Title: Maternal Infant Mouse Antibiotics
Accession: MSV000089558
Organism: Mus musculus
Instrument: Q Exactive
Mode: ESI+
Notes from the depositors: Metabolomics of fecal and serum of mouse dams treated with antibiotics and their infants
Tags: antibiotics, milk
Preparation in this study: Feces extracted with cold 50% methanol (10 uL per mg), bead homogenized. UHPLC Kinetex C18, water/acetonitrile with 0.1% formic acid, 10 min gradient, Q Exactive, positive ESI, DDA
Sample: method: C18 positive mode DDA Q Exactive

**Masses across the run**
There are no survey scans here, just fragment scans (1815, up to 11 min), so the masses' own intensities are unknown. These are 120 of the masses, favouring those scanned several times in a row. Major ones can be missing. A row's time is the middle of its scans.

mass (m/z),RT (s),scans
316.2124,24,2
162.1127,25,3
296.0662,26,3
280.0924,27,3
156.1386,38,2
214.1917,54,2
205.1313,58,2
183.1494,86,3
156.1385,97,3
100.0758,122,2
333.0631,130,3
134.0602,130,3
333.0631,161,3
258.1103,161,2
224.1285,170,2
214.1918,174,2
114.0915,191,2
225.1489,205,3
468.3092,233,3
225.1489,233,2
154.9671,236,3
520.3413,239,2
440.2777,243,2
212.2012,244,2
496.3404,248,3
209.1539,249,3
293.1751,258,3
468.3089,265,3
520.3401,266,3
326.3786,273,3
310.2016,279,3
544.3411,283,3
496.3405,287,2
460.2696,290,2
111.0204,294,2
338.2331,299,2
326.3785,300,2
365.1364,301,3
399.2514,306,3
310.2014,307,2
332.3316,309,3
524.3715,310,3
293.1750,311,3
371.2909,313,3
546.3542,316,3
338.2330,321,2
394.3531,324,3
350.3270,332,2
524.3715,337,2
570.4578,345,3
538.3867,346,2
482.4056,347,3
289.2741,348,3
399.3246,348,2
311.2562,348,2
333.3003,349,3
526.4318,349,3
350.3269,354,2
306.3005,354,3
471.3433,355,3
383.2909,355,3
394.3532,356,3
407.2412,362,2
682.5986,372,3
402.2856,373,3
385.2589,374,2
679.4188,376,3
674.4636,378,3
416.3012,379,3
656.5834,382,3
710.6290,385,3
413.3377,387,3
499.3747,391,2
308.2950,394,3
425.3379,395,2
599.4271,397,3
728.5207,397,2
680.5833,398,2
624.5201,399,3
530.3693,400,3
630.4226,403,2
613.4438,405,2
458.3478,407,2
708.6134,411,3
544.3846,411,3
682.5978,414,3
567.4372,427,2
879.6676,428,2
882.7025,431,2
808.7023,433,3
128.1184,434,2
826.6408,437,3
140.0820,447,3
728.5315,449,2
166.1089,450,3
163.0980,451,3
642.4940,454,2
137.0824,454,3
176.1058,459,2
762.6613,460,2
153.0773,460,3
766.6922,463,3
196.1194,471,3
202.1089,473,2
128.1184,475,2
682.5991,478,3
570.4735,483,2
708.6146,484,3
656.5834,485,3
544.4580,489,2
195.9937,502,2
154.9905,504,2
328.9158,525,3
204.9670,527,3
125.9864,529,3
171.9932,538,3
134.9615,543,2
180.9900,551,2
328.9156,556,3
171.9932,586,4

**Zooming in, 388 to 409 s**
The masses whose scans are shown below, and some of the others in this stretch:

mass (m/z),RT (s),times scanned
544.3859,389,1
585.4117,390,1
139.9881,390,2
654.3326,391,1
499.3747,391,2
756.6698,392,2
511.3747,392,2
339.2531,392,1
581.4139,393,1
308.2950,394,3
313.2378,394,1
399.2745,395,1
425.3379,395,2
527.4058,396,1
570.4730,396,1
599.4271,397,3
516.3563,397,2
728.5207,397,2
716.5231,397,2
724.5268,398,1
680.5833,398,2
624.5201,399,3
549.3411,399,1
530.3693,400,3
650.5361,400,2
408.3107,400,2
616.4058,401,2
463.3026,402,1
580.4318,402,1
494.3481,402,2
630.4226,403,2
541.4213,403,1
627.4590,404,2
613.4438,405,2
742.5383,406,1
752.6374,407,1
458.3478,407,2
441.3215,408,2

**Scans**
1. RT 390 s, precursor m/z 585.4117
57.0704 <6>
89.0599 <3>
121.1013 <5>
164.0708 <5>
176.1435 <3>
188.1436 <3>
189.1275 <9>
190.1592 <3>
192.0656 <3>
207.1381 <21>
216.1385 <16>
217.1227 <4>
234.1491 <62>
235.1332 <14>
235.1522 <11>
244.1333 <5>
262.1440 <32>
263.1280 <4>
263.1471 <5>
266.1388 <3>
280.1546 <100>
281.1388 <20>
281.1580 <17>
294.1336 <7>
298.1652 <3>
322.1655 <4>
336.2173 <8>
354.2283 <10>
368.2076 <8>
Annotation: By mass alone: 121.1013 C9H13+, 57.0704 C4H9+. No formula scored well. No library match.

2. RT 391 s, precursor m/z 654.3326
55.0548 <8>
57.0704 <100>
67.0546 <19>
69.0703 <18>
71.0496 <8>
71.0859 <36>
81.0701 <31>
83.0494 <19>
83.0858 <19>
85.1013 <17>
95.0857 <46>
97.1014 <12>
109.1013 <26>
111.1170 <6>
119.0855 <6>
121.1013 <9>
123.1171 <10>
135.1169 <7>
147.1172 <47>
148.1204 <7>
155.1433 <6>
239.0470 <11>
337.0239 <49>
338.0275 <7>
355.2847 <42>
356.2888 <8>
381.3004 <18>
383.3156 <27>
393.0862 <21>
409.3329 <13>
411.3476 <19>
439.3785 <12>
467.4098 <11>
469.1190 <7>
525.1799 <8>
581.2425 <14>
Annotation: Ion C33H54NO8P2+, likely [M+NH4]+ of C33H50O8P2; structure open. This scan alone may not settle the call. Estimated probability 0.71.
Annotated peaks:
  55.0548 = C4H7+
  57.0704 = C4H9+
  67.0546 = C5H7+
  69.0703 = C5H9+
  71.0496 = C4H7O+
  71.0859 = C5H11+
  81.0701 = C6H9+
  83.0494 = C5H7O+
  83.0858 = C6H11+
  85.1013 = C6H13+
  95.0857 = C7H11+
  97.1014 = C7H13+
  109.1013 = C8H13+
  111.1170 = C8H15+
  119.0855 = C9H11+
  121.1013 = C9H13+
  123.1171 = C9H15+
  135.1169 = C10H15+
  147.1172 = C11H15+
  155.1433 = C10H19O+
  239.0470 = C11H12O4P+
  337.0239 = C11H15O8P2+
  355.2847 = C21H39O4+
  381.3004 = C23H41O4+
  383.3156 = C23H43O4+
  393.0862 = C15H23O8P2+
  409.3329 = C25H45O4+
  411.3476 = C25H47O4+
  439.3785 = C27H51O4+
  469.1190 = C21H27O8P2+
  525.1799 = C25H35O8P2+
  581.2425 = C29H43O8P2+ loss of C4H11N
Candidates for C33H50O8P2 [M+NH4]+, with the chance of each:
  CC(C)(C)c1ccc(OP2(=O)OCC3(CO2)COP(=O)(Oc2ccc(C(C)(C)C)cc2C(C)(C)C)OC3)c(C(C)(C)C)c1, p=0.24
  other, p=0.76

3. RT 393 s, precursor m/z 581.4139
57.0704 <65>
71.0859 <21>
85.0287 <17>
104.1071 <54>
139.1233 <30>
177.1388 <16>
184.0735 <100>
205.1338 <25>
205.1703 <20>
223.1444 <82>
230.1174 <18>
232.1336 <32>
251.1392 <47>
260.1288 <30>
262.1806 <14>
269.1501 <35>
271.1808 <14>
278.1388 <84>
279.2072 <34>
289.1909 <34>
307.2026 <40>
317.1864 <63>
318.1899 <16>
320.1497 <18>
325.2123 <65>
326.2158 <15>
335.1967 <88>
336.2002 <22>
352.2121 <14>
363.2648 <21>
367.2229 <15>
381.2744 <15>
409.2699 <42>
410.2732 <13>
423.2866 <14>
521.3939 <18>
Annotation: Losses from the precursor: C2H4O2 to 521.3939. By mass alone: 139.1233 C8H15N2+, 104.1071 C5H14NO+, 85.0287 C4H5O2+, 71.0859 C5H11+, 57.0704 C4H9+. Often a marker: 104.1071 (choline); isomers are possible. No formula scored well. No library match.

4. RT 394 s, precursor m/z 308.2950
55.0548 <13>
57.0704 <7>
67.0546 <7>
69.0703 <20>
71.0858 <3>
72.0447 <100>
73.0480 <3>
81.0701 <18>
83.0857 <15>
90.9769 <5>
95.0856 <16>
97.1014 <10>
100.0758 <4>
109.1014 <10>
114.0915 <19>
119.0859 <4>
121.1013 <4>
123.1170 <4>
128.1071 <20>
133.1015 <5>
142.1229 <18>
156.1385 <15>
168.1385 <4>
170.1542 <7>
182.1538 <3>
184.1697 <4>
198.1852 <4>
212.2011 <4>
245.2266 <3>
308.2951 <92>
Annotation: Tentatively the lipid FA 18:2 amide of dimethylamine (C20H37NO, [M+H]+). Estimated probability 0.61.
Annotated peaks:
  55.0548 = C4H7+
  57.0704 = C4H9+
  67.0546 = C5H7+
  69.0703 = C5H9+
  72.0447 = C3H6NO+
  81.0701 = C6H9+
  83.0857 = C6H11+
  95.0856 = C7H11+
  97.1014 = C7H13+
  100.0758 = C5H10NO+
  109.1014 = C8H13+
  114.0915 = C6H12NO+
  119.0859 = C9H11+
  128.1071 = C7H14NO+
  133.1015 = C10H13+
  142.1229 = C8H16NO+
  156.1385 = C9H18NO+
  170.1542 = C10H20NO+
  198.1852 = C12H24NO+
  212.2011 = C13H26NO+ loss of C7H12
  308.2951 = C20H38NO+ precursor

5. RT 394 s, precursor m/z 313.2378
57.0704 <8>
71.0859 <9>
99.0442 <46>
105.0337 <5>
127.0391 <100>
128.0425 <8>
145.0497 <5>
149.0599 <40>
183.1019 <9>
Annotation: Ion C18H33O4+, likely [M+H]+ of C18H32O4; structure open. Estimated probability 0.90. Class: Fatty Acyls.
Annotated peaks:
  57.0704 = C4H9+
  71.0859 = C5H11+
  99.0442 = C5H7O2+
  105.0337 = C7H5O+
  127.0391 = C6H7O3+
  145.0497 = C6H9O4+
  149.0599 = C9H9O2+
  183.1019 = C10H15O3+

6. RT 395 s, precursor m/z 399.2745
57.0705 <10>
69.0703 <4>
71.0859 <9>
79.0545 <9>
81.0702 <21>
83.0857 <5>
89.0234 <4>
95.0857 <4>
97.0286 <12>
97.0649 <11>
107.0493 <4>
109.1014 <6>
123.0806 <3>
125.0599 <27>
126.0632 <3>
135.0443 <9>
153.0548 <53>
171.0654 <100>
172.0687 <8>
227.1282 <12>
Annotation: Ion C22H39O6+, likely [M+H]+ of C22H38O6; structure open. Estimated probability 0.79.
Annotated peaks:
  57.0705 = C4H9+
  71.0859 = C5H11+
  79.0545 = C6H7+
  81.0702 = C6H9+
  83.0857 = C6H11+
  89.0234 = C3H5O3+
  97.0286 = C5H5O2+
  97.0649 = C6H9O+
  107.0493 = C7H7O+
  109.1014 = C8H13+
  125.0599 = C7H9O2+
  135.0443 = C8H7O2+
  153.0548 = C8H9O3+
  171.0654 = C8H11O4+
  227.1282 = C12H19O4+

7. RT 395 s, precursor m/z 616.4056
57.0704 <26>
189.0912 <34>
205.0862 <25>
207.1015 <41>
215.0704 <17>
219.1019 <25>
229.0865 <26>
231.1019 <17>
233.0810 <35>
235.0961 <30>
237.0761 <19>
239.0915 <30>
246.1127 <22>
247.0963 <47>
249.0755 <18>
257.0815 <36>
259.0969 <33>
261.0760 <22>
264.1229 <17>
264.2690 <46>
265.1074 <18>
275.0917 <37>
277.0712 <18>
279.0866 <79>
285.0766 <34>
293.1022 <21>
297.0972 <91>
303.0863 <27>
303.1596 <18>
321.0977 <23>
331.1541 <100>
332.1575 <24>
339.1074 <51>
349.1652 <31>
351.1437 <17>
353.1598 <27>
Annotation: By mass alone: 57.0704 C4H9+. No formula scored well. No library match.

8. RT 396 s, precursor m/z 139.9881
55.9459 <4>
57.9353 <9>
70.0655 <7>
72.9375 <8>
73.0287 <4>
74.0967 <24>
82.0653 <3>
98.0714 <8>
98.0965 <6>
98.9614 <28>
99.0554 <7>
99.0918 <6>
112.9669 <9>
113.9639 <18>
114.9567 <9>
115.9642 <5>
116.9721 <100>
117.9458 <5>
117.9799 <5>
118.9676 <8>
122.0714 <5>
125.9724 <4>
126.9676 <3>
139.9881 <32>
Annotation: Likely inorganic or metal-containing ion. Estimated probability 0.80.

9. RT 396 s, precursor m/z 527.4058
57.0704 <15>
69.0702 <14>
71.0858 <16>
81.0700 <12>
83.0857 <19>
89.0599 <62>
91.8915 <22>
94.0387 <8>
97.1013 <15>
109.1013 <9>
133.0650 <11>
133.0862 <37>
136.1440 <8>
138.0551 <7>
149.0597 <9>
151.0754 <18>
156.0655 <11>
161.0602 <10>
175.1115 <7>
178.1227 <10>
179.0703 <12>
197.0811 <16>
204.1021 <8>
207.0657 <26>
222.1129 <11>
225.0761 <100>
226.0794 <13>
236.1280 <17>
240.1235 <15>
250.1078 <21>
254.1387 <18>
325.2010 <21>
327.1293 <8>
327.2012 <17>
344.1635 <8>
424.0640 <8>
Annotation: By mass alone: 156.0655 C7H10NO3+, 138.0551 C7H8NO2+, 133.0862 C6H13O3+, 109.1013 C8H13+, 97.1013 C7H13+, 89.0599 C4H9O2+, 83.0857 C6H11+, 81.0700 C6H9+, 71.0858 C5H11+, 69.0702 C5H9+, 57.0704 C4H9+. Often a marker: 133.0862 (polyethylene glycol unit), 89.0599 (polyethylene glycol unit); isomers are possible. No formula scored well. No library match.

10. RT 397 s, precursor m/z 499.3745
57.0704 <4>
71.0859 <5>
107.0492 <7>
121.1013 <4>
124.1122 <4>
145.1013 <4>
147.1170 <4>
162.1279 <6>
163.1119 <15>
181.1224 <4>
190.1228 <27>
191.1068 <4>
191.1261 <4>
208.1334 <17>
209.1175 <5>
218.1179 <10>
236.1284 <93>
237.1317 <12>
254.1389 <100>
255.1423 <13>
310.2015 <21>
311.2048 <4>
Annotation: Tentative composition C27H51N2O6+. Estimated probability 0.61.
Annotated peaks:
  71.0859 = C5H11+
  107.0492 = C7H7O+
  145.1013 = C11H13+
  162.1279 = C11H16N+
  163.1119 = C11H15O+
  181.1224 = C11H17O2+
  190.1228 = C12H16NO+
  208.1334 = C12H18NO2+
  209.1175 = C12H17O3+
  218.1179 = C13H16NO2+
  236.1284 = C13H18NO3+
  254.1389 = C13H20NO4+
  310.2015 = C17H28NO4+

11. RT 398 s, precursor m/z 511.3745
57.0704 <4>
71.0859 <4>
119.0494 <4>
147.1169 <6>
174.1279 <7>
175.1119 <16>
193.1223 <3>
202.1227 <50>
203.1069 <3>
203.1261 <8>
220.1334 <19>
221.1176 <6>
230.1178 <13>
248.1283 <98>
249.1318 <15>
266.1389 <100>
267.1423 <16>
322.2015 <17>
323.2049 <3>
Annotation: Tentative composition C28H51N2O6+. This ion alone may not settle the call. Estimated probability 0.88.
Annotated peaks:
  71.0859 = C5H11+
  119.0494 = C8H7O+
  147.1169 = C11H15+
  174.1279 = C12H16N+
  175.1119 = C12H15O+
  202.1227 = C13H16NO+
  220.1334 = C13H18NO2+
  221.1176 = C13H17O3+
  230.1178 = C14H16NO2+
  248.1283 = C14H18NO3+
  266.1389 = C14H20NO4+
  322.2015 = C18H28NO4+

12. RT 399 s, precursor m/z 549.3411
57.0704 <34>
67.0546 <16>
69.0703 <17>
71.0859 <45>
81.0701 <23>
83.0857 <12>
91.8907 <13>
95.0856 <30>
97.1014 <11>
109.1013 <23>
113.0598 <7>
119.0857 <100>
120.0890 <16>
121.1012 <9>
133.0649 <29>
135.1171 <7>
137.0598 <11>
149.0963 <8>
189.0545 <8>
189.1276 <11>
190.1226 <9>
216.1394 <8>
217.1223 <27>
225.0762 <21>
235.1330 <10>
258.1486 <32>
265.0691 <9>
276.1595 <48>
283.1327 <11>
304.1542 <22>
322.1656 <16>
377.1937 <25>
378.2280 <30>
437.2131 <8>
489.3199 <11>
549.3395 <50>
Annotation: Ion C29H50NaO8+, likely [M+Na]+ of C29H50O8; structure open. Estimated probability 0.73.
Annotated peaks:
  57.0704 = C4H9+
  67.0546 = C5H7+
  69.0703 = C5H9+
  71.0859 = C5H11+
  81.0701 = C6H9+
  83.0857 = C6H11+
  95.0856 = C7H11+
  97.1014 = C7H13+
  109.1013 = C8H13+
  113.0598 = C6H9O2+
  119.0857 = C9H11+
  121.1012 = C9H13+
  133.0649 = C9H9O+
  135.1171 = C10H15+
  137.0598 = C8H9O2+
  149.0963 = C10H13O+
  189.0545 = C11H9O3+
  189.1276 = C13H17O+
  217.1223 = C14H17O2+
  225.0762 = C11H13O5+
  235.1330 = C14H19O3+
  265.0691 = C11H14NaO6+
  283.1327 = C18H19O3+
  377.1937 = C19H30NaO6+
  489.3199 = C27H46NaO6+ loss of C2H4O2
  549.3395 = C29H50NaO8+ precursor

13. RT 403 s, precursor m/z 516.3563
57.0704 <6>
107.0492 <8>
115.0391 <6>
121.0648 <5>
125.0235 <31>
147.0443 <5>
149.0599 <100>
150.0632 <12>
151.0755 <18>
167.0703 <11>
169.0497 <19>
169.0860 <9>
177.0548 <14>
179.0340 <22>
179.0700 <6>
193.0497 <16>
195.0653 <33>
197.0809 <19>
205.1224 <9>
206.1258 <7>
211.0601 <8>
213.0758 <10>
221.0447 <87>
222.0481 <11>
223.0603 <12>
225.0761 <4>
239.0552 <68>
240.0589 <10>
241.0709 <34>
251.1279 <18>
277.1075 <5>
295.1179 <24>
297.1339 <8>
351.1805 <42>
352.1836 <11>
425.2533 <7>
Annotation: Tentative composition C27H50NO8+. Estimated probability 0.54.
Annotated peaks:
  57.0704 = C4H9+
  107.0492 = C7H7O+
  115.0391 = C5H7O3+
  121.0648 = C8H9O+
  125.0235 = C6H5O3+
  147.0443 = C9H7O2+
  149.0599 = C9H9O2+
  151.0755 = C9H11O2+
  167.0703 = C9H11O3+
  169.0497 = C8H9O4+
  169.0860 = C9H13O3+
  177.0548 = C10H9O3+
  179.0340 = C9H7O4+
  179.0700 = C10H11O3+
  193.0497 = C10H9O4+
  195.0653 = C10H11O4+
  197.0809 = C10H13O4+
  205.1224 = C13H17O2+
  211.0601 = C10H11O5+
  213.0758 = C10H13O5+
  221.0447 = C11H9O5+
  223.0603 = C11H11O5+
  225.0761 = C11H13O5+
  239.0552 = C11H11O6+
  241.0709 = C11H13O6+
  251.1279 = C14H19O4+
  277.1075 = C15H17O5+

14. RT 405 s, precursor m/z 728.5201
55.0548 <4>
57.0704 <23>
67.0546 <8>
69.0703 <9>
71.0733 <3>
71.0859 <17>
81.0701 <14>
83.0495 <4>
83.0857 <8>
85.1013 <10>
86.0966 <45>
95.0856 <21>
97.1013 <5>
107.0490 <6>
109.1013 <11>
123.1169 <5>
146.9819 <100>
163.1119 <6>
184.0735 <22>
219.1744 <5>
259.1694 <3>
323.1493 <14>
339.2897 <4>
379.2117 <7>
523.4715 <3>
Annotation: Tentative composition C38H76NNaO8P+. Estimated probability 0.57.
Annotated peaks:
  55.0548 = C4H7+
  57.0704 = C4H9+
  67.0546 = C5H7+
  69.0703 = C5H9+
  71.0859 = C5H11+
  81.0701 = C6H9+
  83.0495 = C5H7O+
  83.0857 = C6H11+
  85.1013 = C6H13+
  86.0966 = C5H12N+
  95.0856 = C7H11+
  97.1013 = C7H13+
  107.0490 = C7H7O+
  109.1013 = C8H13+
  123.1169 = C9H15+
  146.9819 = C2H5NaO4P+
  163.1119 = C11H15O+
  219.1744 = C15H23O+

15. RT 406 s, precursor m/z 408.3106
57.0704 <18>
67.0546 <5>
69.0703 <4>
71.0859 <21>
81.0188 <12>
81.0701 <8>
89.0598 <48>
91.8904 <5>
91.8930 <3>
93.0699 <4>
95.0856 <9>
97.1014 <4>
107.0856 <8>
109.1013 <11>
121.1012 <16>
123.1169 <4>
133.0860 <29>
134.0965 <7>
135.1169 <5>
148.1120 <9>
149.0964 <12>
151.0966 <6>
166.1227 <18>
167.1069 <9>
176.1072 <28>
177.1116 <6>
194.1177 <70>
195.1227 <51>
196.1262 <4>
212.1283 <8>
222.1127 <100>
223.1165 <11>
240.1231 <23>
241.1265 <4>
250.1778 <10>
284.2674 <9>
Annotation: By mass alone: 167.1069 C10H15O2+, 166.1227 C10H16NO+, 151.0966 C6H15O4+, 149.0964 C10H13O+, 148.1120 C10H14N+, 134.0965 C9H12N+, 133.0860 C6H13O3+, 121.1012 C9H13+, 109.1013 C8H13+, 107.0856 C8H11+, 95.0856 C7H11+, 89.0598 C4H9O2+, 81.0701 C6H9+, 71.0859 C5H11+, 67.0546 C5H7+, 57.0704 C4H9+. Often a marker: 133.0860 (polyethylene glycol unit), 89.0598 (polyethylene glycol unit); isomers are possible. No formula scored well. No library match.

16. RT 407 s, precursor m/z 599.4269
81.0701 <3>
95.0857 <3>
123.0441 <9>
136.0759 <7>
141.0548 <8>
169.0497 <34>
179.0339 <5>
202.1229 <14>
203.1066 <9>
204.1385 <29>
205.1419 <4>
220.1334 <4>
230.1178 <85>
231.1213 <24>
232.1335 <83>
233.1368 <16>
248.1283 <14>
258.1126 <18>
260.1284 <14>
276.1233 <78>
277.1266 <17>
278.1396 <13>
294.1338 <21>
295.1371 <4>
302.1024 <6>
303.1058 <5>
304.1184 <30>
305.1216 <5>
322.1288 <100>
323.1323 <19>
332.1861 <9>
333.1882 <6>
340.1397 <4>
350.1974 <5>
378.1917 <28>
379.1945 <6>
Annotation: By mass alone: 169.0497 C8H9O4+, 141.0548 C7H9O3+, 136.0759 C8H10NO+, 123.0441 C7H7O2+. No formula scored well. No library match.

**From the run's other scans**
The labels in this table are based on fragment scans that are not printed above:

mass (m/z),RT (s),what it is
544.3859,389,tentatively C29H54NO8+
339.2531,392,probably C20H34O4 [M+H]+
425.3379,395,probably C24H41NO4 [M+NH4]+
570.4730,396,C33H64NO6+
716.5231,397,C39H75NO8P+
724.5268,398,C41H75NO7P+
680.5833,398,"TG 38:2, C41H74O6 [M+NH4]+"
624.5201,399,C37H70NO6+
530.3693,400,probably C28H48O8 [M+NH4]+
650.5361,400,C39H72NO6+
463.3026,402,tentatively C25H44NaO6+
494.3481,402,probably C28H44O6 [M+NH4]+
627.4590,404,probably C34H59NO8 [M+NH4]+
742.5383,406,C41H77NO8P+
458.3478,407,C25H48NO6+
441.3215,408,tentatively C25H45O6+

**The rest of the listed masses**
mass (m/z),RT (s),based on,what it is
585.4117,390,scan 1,not assigned
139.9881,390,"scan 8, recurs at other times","probably an inorganic or metal-containing ion (perhaps background, or a peak's tail)"
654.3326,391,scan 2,probably C33H50O8P2 [M+NH4]+
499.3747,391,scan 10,tentatively C27H51N2O6+
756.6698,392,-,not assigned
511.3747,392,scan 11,tentatively C28H51N2O6+
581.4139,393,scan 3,not assigned
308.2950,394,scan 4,"tentatively FA 18:2 amide of dimethylamine, C20H37NO [M+H]+"
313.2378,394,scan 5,probably C18H32O4 [M+H]+
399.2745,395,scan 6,probably C22H38O6 [M+H]+
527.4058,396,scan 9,not assigned
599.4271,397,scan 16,not assigned
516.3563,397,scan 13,tentatively C27H50NO8+
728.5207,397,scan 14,tentatively C38H76NNaO8P+
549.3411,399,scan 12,probably C29H50O8 [M+Na]+
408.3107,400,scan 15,not assigned
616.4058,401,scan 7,not assigned
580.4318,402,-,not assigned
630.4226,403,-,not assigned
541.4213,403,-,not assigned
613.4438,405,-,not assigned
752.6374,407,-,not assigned